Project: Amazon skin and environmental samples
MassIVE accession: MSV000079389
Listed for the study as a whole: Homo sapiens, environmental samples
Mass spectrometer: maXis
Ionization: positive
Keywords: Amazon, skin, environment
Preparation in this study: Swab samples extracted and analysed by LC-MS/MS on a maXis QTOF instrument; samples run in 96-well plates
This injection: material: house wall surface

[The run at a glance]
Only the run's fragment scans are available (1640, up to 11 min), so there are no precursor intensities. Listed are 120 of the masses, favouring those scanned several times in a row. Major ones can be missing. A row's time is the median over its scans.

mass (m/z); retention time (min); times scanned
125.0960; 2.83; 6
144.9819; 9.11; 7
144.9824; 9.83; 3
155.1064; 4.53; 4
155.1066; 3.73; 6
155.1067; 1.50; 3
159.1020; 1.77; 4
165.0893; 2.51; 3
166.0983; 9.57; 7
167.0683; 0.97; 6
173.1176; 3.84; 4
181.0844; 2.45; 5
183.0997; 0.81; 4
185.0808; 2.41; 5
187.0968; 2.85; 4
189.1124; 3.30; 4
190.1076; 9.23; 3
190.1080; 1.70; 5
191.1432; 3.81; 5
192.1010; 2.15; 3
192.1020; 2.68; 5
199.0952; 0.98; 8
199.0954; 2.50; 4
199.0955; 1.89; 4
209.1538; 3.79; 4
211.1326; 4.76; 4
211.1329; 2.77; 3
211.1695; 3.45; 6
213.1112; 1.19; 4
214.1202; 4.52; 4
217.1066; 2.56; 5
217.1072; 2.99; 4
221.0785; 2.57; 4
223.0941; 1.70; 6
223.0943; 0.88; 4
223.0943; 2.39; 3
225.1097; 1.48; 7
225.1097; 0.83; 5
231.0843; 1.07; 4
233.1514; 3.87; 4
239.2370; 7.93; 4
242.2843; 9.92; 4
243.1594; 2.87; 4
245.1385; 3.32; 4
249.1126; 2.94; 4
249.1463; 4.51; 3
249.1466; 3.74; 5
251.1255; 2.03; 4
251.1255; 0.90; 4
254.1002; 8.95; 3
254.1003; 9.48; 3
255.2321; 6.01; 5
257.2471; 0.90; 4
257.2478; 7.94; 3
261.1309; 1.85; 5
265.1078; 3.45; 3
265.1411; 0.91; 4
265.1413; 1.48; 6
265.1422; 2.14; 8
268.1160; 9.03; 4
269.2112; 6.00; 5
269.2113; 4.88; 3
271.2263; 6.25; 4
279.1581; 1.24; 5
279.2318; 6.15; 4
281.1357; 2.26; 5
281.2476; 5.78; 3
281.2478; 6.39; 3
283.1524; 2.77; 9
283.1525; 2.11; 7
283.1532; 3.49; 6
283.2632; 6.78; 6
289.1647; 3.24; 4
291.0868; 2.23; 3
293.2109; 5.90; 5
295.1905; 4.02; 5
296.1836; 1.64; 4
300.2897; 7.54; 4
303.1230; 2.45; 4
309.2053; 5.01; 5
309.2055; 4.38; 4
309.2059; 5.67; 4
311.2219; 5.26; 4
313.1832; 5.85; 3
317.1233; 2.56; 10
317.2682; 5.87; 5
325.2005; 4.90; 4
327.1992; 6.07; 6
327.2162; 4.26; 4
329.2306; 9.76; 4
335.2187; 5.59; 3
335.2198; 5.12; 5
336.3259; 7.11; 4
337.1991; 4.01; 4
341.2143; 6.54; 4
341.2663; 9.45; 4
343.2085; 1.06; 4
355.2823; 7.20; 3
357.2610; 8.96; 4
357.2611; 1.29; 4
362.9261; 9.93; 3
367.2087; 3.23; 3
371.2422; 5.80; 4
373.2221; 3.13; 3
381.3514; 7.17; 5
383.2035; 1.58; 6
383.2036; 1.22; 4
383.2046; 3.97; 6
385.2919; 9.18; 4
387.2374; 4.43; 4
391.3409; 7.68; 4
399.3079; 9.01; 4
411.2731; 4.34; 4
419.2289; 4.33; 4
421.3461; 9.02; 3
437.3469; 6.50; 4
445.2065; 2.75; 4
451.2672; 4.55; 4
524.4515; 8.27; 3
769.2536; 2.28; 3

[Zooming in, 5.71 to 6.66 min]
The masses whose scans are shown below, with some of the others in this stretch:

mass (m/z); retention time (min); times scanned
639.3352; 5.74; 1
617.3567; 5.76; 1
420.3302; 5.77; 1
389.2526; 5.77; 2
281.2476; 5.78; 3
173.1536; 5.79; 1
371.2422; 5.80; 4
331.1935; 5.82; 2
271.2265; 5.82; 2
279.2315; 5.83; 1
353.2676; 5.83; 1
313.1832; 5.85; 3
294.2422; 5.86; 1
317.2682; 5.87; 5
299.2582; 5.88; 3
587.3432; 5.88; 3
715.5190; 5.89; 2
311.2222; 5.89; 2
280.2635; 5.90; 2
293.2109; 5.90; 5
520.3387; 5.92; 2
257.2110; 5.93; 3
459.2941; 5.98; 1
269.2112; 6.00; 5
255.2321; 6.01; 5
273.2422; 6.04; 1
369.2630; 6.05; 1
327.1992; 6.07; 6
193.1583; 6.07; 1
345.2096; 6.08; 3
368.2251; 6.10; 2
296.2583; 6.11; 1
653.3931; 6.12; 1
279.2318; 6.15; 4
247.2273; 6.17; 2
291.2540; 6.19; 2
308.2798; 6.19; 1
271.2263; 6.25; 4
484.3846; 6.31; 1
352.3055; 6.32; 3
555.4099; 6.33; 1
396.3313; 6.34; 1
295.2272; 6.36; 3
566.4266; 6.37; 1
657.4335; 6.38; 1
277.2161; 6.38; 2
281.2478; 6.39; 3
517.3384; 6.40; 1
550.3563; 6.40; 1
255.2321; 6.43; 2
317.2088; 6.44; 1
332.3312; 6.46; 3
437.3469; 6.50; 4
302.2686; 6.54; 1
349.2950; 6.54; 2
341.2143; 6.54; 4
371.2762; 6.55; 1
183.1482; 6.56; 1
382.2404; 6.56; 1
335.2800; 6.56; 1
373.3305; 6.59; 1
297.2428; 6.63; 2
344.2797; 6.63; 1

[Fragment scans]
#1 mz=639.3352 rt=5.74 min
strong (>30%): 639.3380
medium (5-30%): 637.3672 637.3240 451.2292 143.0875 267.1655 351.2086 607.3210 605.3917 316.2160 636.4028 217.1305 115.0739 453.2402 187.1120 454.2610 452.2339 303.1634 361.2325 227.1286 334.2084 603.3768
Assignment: Ion formula C31H52NaO12+; adduct and structure open. Another ion of the same compound would help confirm this.

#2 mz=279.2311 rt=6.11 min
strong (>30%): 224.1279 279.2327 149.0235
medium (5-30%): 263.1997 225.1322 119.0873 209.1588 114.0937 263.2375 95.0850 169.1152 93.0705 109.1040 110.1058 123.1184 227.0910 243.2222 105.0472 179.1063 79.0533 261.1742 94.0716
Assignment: Ion formula C18H31O2+; adduct and structure open. This scan alone may not settle the call. Much of the strong signal is not assigned to this ion.

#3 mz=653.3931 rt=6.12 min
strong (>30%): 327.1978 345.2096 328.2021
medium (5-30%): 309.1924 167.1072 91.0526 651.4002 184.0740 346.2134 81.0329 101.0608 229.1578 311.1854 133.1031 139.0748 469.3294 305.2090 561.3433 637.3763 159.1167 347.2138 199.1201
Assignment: Tentative composition C36H61O6S2+. This scan alone may not settle the call. (p = 0.90).
Peak assignments: 81.0329 = C5H5O+; 139.0748 = C8H11O2+; 159.1167 = C12H15+; 167.1072 = C10H15O2+; 229.1578 = C16H21O+; 309.1924 = C15H33O2S2+; 327.1978 = C18H31O3S+; 345.2096 = C18H33O4S+; 469.3294 = C30H45O4+; 561.3433 = C33H53O3S2+ loss of C3H8O3

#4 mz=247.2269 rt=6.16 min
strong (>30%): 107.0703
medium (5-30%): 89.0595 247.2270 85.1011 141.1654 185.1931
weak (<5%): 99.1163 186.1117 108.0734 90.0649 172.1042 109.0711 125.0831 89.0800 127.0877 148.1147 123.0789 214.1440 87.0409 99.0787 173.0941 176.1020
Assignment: C14H31O3+; most likely C14H30O3 as [M+H]+. No structure assigned. This scan alone may not settle the call. (p = 0.75).
Peak assignments: 85.1011 = C6H13+; 99.1163 = C7H15+; 107.0703 = C4H11O3+; 247.2270 = C14H31O3+ (precursor)

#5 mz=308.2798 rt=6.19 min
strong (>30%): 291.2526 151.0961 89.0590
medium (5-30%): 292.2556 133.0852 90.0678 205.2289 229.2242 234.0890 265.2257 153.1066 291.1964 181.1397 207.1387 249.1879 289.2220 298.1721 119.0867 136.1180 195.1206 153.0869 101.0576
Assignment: Tentative composition C16H38NO4+. (p = 0.81).
Chance of each structure for C16H34O4 [M+NH4]+: 0.26 2-[2-(2-decoxyethoxy)ethoxy]ethanol, CCCCCCCCCCOCCOCCOCCO; 0.74 something else
Peak assignments: 151.0961 = C6H15O4+; 291.2526 = C16H35O4+ loss of NH3

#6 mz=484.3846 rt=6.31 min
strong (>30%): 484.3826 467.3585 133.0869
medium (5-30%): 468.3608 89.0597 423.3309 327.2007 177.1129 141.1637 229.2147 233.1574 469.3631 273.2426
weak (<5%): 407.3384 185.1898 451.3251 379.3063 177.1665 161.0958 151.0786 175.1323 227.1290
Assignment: [M+NH4]+ of C24H50O8; a weak lead is CCCCCCCCCCOCCOCCOCCOCCOCCOCCOCCO or something close to it. (p = 0.55). Likely class: Organooxygen compounds.
Peak assignments: 89.0597 = C4H9O2+; 133.0869 = C6H13O3+; 141.1637 = C10H21+; 161.0958 = C11H13O+; 175.1323 = C9H19O3+; 177.1129 = C8H17O4+; 185.1898 = C12H25O+; 227.1290 = C12H19O4+; 229.2147 = C14H29O2+; 327.2007 = C14H31O8+; 379.3063 = C20H43O6+; 407.3384 = C22H47O6+ loss of C2H7NO2; 423.3309 = C22H47O7+ loss of C2H7NO; 467.3585 = C24H51O8+ loss of NH3; 484.3826 = C24H54NO8+ (precursor)

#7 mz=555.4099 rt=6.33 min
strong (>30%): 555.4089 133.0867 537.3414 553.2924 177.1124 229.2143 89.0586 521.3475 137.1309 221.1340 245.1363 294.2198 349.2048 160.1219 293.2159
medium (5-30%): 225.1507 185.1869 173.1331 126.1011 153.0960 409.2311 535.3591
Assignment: Ion formula C28H59O10+; adduct and structure open. This scan alone may not settle the call.

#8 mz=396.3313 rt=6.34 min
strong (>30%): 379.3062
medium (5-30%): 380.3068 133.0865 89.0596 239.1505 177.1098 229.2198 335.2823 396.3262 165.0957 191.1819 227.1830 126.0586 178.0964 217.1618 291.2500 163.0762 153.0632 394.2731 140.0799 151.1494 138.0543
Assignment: Tentative composition C20H46NO6+. (p = 0.60).
Chance of each structure for C20H42O6 [M+NH4]+: 0.38 2-[2-[2-[2-(2-decoxyethoxy)ethoxy]ethoxy]ethoxy]ethanol, CCCCCCCCCCOCCOCCOCCOCCOCCO; 0.62 something else
Peak assignments: 89.0596 = C4H9O2+; 133.0865 = C6H13O3+; 239.1505 = C10H23O6+; 379.3062 = C20H43O6+ loss of NH3

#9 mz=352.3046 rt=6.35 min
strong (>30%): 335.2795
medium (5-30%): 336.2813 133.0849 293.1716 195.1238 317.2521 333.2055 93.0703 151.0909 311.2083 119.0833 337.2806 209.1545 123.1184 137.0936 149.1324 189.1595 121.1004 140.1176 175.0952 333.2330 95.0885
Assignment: Tentative composition C18H42NO5+. This scan alone may not settle the call. (p = 0.66).
Chance of each structure for C18H38O5 [M+NH4]+: 0.24 2-[2-[2-(2-decoxyethoxy)ethoxy]ethoxy]ethanol, CCCCCCCCCCOCCOCCOCCOCCO; 0.76 something else
Peak assignments: 93.0703 = C7H9+; 121.1004 = C9H13+; 149.1324 = C11H17+; 195.1238 = C8H19O5+; 335.2795 = C18H39O5+ loss of NH3

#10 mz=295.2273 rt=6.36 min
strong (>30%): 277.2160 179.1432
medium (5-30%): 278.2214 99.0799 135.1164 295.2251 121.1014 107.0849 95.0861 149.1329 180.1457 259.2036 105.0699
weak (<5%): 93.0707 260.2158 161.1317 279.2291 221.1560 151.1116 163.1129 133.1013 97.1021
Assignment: Lipid FA 18:3;O (C18H30O3, [M+H]+), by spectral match. The places of the oxygens and of any double bond are not determined.
Peak assignments: 93.0707 = C7H9+; 95.0861 = C7H11+; 99.0799 = C6H11O+; 105.0699 = C8H9+; 107.0849 = C8H11+; 121.1014 = C9H13+; 133.1013 = C10H13+; 135.1164 = C10H15+; 149.1329 = C11H17+; 151.1116 = C10H15O+; 161.1317 = C12H17+; 179.1432 = C12H19O+; 277.2160 = C18H29O2+ loss of H2O; 295.2251 = C18H31O3+ (precursor)

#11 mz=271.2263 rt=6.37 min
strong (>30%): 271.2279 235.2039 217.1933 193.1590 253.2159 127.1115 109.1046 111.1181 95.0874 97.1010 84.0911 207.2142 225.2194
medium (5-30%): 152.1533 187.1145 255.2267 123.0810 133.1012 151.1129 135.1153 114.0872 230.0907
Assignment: Ion formula C16H31O3+; adduct and structure open. This scan alone may not settle the call.

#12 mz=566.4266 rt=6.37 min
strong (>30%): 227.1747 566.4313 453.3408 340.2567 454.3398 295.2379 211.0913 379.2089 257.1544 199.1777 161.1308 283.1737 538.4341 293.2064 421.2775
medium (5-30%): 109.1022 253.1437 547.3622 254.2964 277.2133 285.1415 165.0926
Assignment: C30H56N5O5+; most likely C30H55N5O5 as [M+H]+. No structure assigned. (p = 0.87). Likely class: Carboxylic acids and derivatives. This scan alone may not settle the call.
Chance of each structure for C30H55N5O5 [M+H]+: 0.15 CC(C)CC1NC(=O)C(CC(C)C)NC(=O)C(CC(C)C)NC(=O)C(CC(C)C)NC(=O)C(CC(C)C)NC1=O; 0.11 Viscumamide, CCC(C)C1NC(=O)C(CC(C)C)NC(=O)C(C(C)CC)NC(=O)C(CC(C)C)NC(=O)C(CC(C)C)NC1=O; 0.06 Clavatustide C, CCC(C)C1NC(=O)C(CC(C)C)NC(=O)C(CC(C)C)NC(=O)C(CC(C)C)NC(=O)C(C(C)CC)NC1=O; 0.05 Cyclo-(L-Ile-Leu-Leu-Leu-Leu), CCC(C)C1NC(=O)C(CC(C)C)NC(=O)C(CC(C)C)NC(=O)C(CC(C)C)NC(=O)C(CC(C)C)NC1=O; 0.63 something else
Peak assignments: 109.1022 = C8H13+; 227.1747 = C12H23N2O2+; 257.1544 = C17H21O2+; 277.2133 = C13H29N2O4+; 285.1415 = C11H19N5O4+•; 293.2064 = C13H29N2O5+; 295.2379 = C17H31N2O2+; 340.2567 = C13H34N5O5+; 379.2089 = C19H29N3O5+•; 453.3408 = C24H45N4O4+; 454.3398 = C23H44N5O4+; 538.4341 = C29H56N5O4+ loss of CO; 566.4313 = C30H56N5O5+ (precursor)

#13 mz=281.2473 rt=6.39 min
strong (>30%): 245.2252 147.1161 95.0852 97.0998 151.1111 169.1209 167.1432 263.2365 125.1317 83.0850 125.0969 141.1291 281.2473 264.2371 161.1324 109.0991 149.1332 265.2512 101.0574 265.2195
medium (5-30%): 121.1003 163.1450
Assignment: Probably FA 18:2, C18H32O2, as [M+H]+.

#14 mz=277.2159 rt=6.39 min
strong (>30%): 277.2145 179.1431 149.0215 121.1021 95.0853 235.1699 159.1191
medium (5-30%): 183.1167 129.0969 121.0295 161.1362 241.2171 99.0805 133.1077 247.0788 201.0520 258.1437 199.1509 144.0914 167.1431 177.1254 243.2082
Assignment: Ion formula C16H30NaO2+; adduct and structure open. Another ion of the same compound would help confirm this.

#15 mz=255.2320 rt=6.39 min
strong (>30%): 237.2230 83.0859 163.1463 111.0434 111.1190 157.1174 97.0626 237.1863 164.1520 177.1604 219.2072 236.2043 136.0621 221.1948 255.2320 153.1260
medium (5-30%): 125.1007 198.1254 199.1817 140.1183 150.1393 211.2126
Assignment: Ion formula C16H31O2+; adduct and structure open. Much of the strong signal is not assigned to this ion.

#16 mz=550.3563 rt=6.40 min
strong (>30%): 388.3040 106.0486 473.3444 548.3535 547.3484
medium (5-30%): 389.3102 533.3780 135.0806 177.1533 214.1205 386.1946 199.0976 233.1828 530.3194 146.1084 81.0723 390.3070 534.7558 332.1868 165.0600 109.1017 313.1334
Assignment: Losses from the precursor: C6H10O5 to 388.3040. Small ions: 109.1017 C8H13+. No confident formula. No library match.

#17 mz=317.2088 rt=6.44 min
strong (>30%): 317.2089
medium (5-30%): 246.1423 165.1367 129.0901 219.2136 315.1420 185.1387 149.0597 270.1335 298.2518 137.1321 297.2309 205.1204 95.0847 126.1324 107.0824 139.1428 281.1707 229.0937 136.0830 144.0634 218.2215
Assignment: Elutes with scan 10, and the two masses fit one molecule, C18H30O3, as [M+H]+ there and [M+Na]+ here. That would make the ion C18H30NaO3+.

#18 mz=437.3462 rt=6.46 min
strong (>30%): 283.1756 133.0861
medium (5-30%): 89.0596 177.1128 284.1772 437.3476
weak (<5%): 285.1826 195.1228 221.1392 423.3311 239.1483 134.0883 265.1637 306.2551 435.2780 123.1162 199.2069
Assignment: C23H49O7+; most likely C23H48O7 as [M+H]+. No structure assigned. (p = 0.80). Likely class: Organooxygen compounds.
Chance of each structure for C23H48O7 [M+H]+: 0.08 CCCCCCCCCC(C)OCCOCCOCCOCCOCCOCCO (in silico); 0.06 CCCCCCC(CCCC)OCCOCCOCCOCCOCCOCCO; 0.86 something else
Peak assignments: 89.0596 = C4H9O2+; 133.0861 = C6H13O3+; 177.1128 = C8H17O4+; 195.1228 = C8H19O5+; 283.1756 = C12H27O7+; 437.3476 = C23H49O7+ (precursor)

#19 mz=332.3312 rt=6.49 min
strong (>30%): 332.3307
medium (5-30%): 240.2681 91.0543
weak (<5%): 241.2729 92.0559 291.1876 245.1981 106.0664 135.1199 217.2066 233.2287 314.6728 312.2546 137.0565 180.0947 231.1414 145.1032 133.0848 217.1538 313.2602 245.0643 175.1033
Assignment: [M]+ of C23H42N; a weak lead is Benzyl-dimethyl-tetradecylammonium, CCCCCCCCCCCCCC[N+](C)(C)Cc1ccccc1 or something close to it. (p = 0.62).
Peak assignments: 91.0543 = C7H7+; 240.2681 = C16H34N+ loss of C7H8; 332.3307 = C23H42N+ (precursor)

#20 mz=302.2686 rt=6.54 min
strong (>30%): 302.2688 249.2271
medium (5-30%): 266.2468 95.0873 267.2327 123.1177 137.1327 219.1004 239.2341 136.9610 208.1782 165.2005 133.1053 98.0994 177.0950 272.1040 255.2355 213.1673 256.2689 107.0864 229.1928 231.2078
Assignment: Tentative composition C17H36NO3+. Much of the strong signal is not assigned to this ion.

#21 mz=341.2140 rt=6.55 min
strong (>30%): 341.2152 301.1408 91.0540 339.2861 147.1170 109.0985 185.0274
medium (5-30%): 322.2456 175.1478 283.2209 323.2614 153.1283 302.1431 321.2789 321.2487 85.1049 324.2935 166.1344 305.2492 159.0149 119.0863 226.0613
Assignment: Small ions: 153.1283 C10H17O+, 147.1170 C11H15+, 119.0863 C9H11+, 91.0540 C7H7+. No confident formula. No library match.

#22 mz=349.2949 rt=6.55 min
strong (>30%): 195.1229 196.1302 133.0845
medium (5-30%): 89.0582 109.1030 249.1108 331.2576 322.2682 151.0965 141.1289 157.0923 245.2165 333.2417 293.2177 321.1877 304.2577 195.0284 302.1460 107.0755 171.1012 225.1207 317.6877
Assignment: Tentative composition C19H41O5+.

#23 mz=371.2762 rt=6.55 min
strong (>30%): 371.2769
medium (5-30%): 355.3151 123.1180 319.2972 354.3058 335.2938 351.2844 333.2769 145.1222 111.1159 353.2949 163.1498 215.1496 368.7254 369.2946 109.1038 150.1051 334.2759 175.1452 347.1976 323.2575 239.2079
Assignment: Tentative composition C19H40NaO5+. Another ion of the same compound would help confirm this.

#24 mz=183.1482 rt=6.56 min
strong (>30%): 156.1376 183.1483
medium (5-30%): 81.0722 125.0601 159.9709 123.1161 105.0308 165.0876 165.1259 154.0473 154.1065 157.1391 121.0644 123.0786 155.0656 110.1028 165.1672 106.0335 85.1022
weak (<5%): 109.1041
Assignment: Tentative composition C10H19N2O+. This scan alone may not settle the call.

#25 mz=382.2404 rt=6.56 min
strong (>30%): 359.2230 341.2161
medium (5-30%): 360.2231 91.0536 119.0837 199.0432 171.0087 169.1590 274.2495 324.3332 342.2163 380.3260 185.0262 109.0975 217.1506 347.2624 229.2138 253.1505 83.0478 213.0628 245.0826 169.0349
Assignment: Small ions: 91.0536 C7H7+. No confident formula. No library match.

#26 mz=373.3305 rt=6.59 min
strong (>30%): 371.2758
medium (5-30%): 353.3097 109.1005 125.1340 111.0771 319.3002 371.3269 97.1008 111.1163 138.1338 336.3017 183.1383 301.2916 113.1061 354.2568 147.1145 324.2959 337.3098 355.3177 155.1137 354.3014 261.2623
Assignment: Tentative composition C22H45O4+. Much of the strong signal is not assigned to this ion.

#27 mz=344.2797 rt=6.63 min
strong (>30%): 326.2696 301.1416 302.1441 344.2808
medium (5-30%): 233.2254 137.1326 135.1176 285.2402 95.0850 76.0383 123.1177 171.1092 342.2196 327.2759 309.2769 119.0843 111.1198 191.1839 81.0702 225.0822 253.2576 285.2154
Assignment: Ion formula C19H38NO4+; adduct and structure open.

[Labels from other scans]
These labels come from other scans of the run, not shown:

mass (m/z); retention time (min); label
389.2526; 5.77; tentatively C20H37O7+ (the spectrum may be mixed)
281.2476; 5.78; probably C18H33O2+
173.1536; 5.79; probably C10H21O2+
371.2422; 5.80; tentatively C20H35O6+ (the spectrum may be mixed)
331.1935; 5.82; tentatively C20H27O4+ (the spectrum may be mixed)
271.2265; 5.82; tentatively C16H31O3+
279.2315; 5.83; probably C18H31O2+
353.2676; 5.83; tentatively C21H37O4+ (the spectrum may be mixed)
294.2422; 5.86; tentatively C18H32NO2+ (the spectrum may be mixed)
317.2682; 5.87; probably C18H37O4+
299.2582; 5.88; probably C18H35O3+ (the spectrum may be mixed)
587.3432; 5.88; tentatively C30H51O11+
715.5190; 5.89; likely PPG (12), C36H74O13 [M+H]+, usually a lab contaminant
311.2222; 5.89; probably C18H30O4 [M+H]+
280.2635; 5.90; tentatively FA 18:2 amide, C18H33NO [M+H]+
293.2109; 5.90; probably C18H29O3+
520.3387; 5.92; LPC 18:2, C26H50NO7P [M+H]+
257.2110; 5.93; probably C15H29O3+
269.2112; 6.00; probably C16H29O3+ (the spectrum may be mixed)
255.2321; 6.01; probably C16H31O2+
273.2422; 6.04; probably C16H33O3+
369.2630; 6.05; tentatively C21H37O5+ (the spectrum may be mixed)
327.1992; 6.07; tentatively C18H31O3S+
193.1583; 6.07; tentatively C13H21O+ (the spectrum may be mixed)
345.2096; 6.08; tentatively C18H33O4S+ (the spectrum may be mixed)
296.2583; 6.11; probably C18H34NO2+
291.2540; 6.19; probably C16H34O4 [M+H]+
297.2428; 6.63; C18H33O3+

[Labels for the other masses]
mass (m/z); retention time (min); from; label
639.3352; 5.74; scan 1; probably C31H52NaO12+
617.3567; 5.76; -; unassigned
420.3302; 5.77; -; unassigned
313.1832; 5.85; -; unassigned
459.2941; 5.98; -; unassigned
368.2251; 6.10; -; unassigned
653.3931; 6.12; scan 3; tentatively C36H61O6S2+
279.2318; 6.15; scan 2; probably C18H31O2+ (the spectrum may be mixed)
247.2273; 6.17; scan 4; probably C14H30O3 [M+H]+
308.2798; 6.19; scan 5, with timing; probably [M+NH4]+ of the molecule that gives 291.2540 (C16H34O4)
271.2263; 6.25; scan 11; probably C16H31O3+
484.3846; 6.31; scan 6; tentatively CCCCCCCCCCOCCOCCOCCOCCOCCOCCOCCO or an isomer, C24H50O8 [M+NH4]+, usually a lab contaminant
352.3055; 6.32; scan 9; tentatively C18H42NO5+
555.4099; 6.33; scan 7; probably C28H59O10+
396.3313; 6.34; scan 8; tentatively C20H46NO6+
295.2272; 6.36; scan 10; putatively FA 18:3;O, C18H30O3 [M+H]+
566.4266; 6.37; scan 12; probably C30H55N5O5 [M+H]+
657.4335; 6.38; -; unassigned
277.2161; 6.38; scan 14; probably C16H30NaO2+
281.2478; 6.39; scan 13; likely FA 18:2, C18H32O2 [M+H]+
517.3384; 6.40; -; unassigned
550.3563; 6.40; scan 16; unassigned
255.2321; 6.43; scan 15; probably C16H31O2+ (the spectrum may be mixed)
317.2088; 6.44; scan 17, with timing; probably [M+Na]+ of the molecule that gives 295.2272 (putatively FA 18:3;O)
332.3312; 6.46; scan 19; tentatively Benzyl-dimethyl-tetradecylammonium or an isomer, C23H42N [M]+, usually a lab contaminant
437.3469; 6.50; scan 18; probably C23H48O7 [M+H]+
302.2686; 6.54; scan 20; tentatively C17H36NO3+ (the spectrum may be mixed)
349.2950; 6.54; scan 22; tentatively C19H41O5+
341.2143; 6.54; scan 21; unassigned
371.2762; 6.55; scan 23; tentatively C19H40NaO5+
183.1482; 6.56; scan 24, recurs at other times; tentatively C10H19N2O+ (perhaps background, or a peak's tail)
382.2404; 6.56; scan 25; unassigned
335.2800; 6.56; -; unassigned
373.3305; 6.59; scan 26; tentatively C22H45O4+ (the spectrum may be mixed)
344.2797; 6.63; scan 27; probably C19H38NO4+

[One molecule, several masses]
- At 6.19 min, 2 masses probably come from one molecule, C16H34O4: 291.2540 [M+H]+ and 308.2798 [M+NH4]+.
- At 6.36 min, 2 masses probably come from one molecule, putatively FA 18:3;O (C18H30O3): 295.2272 [M+H]+ and 317.2088 [M+Na]+.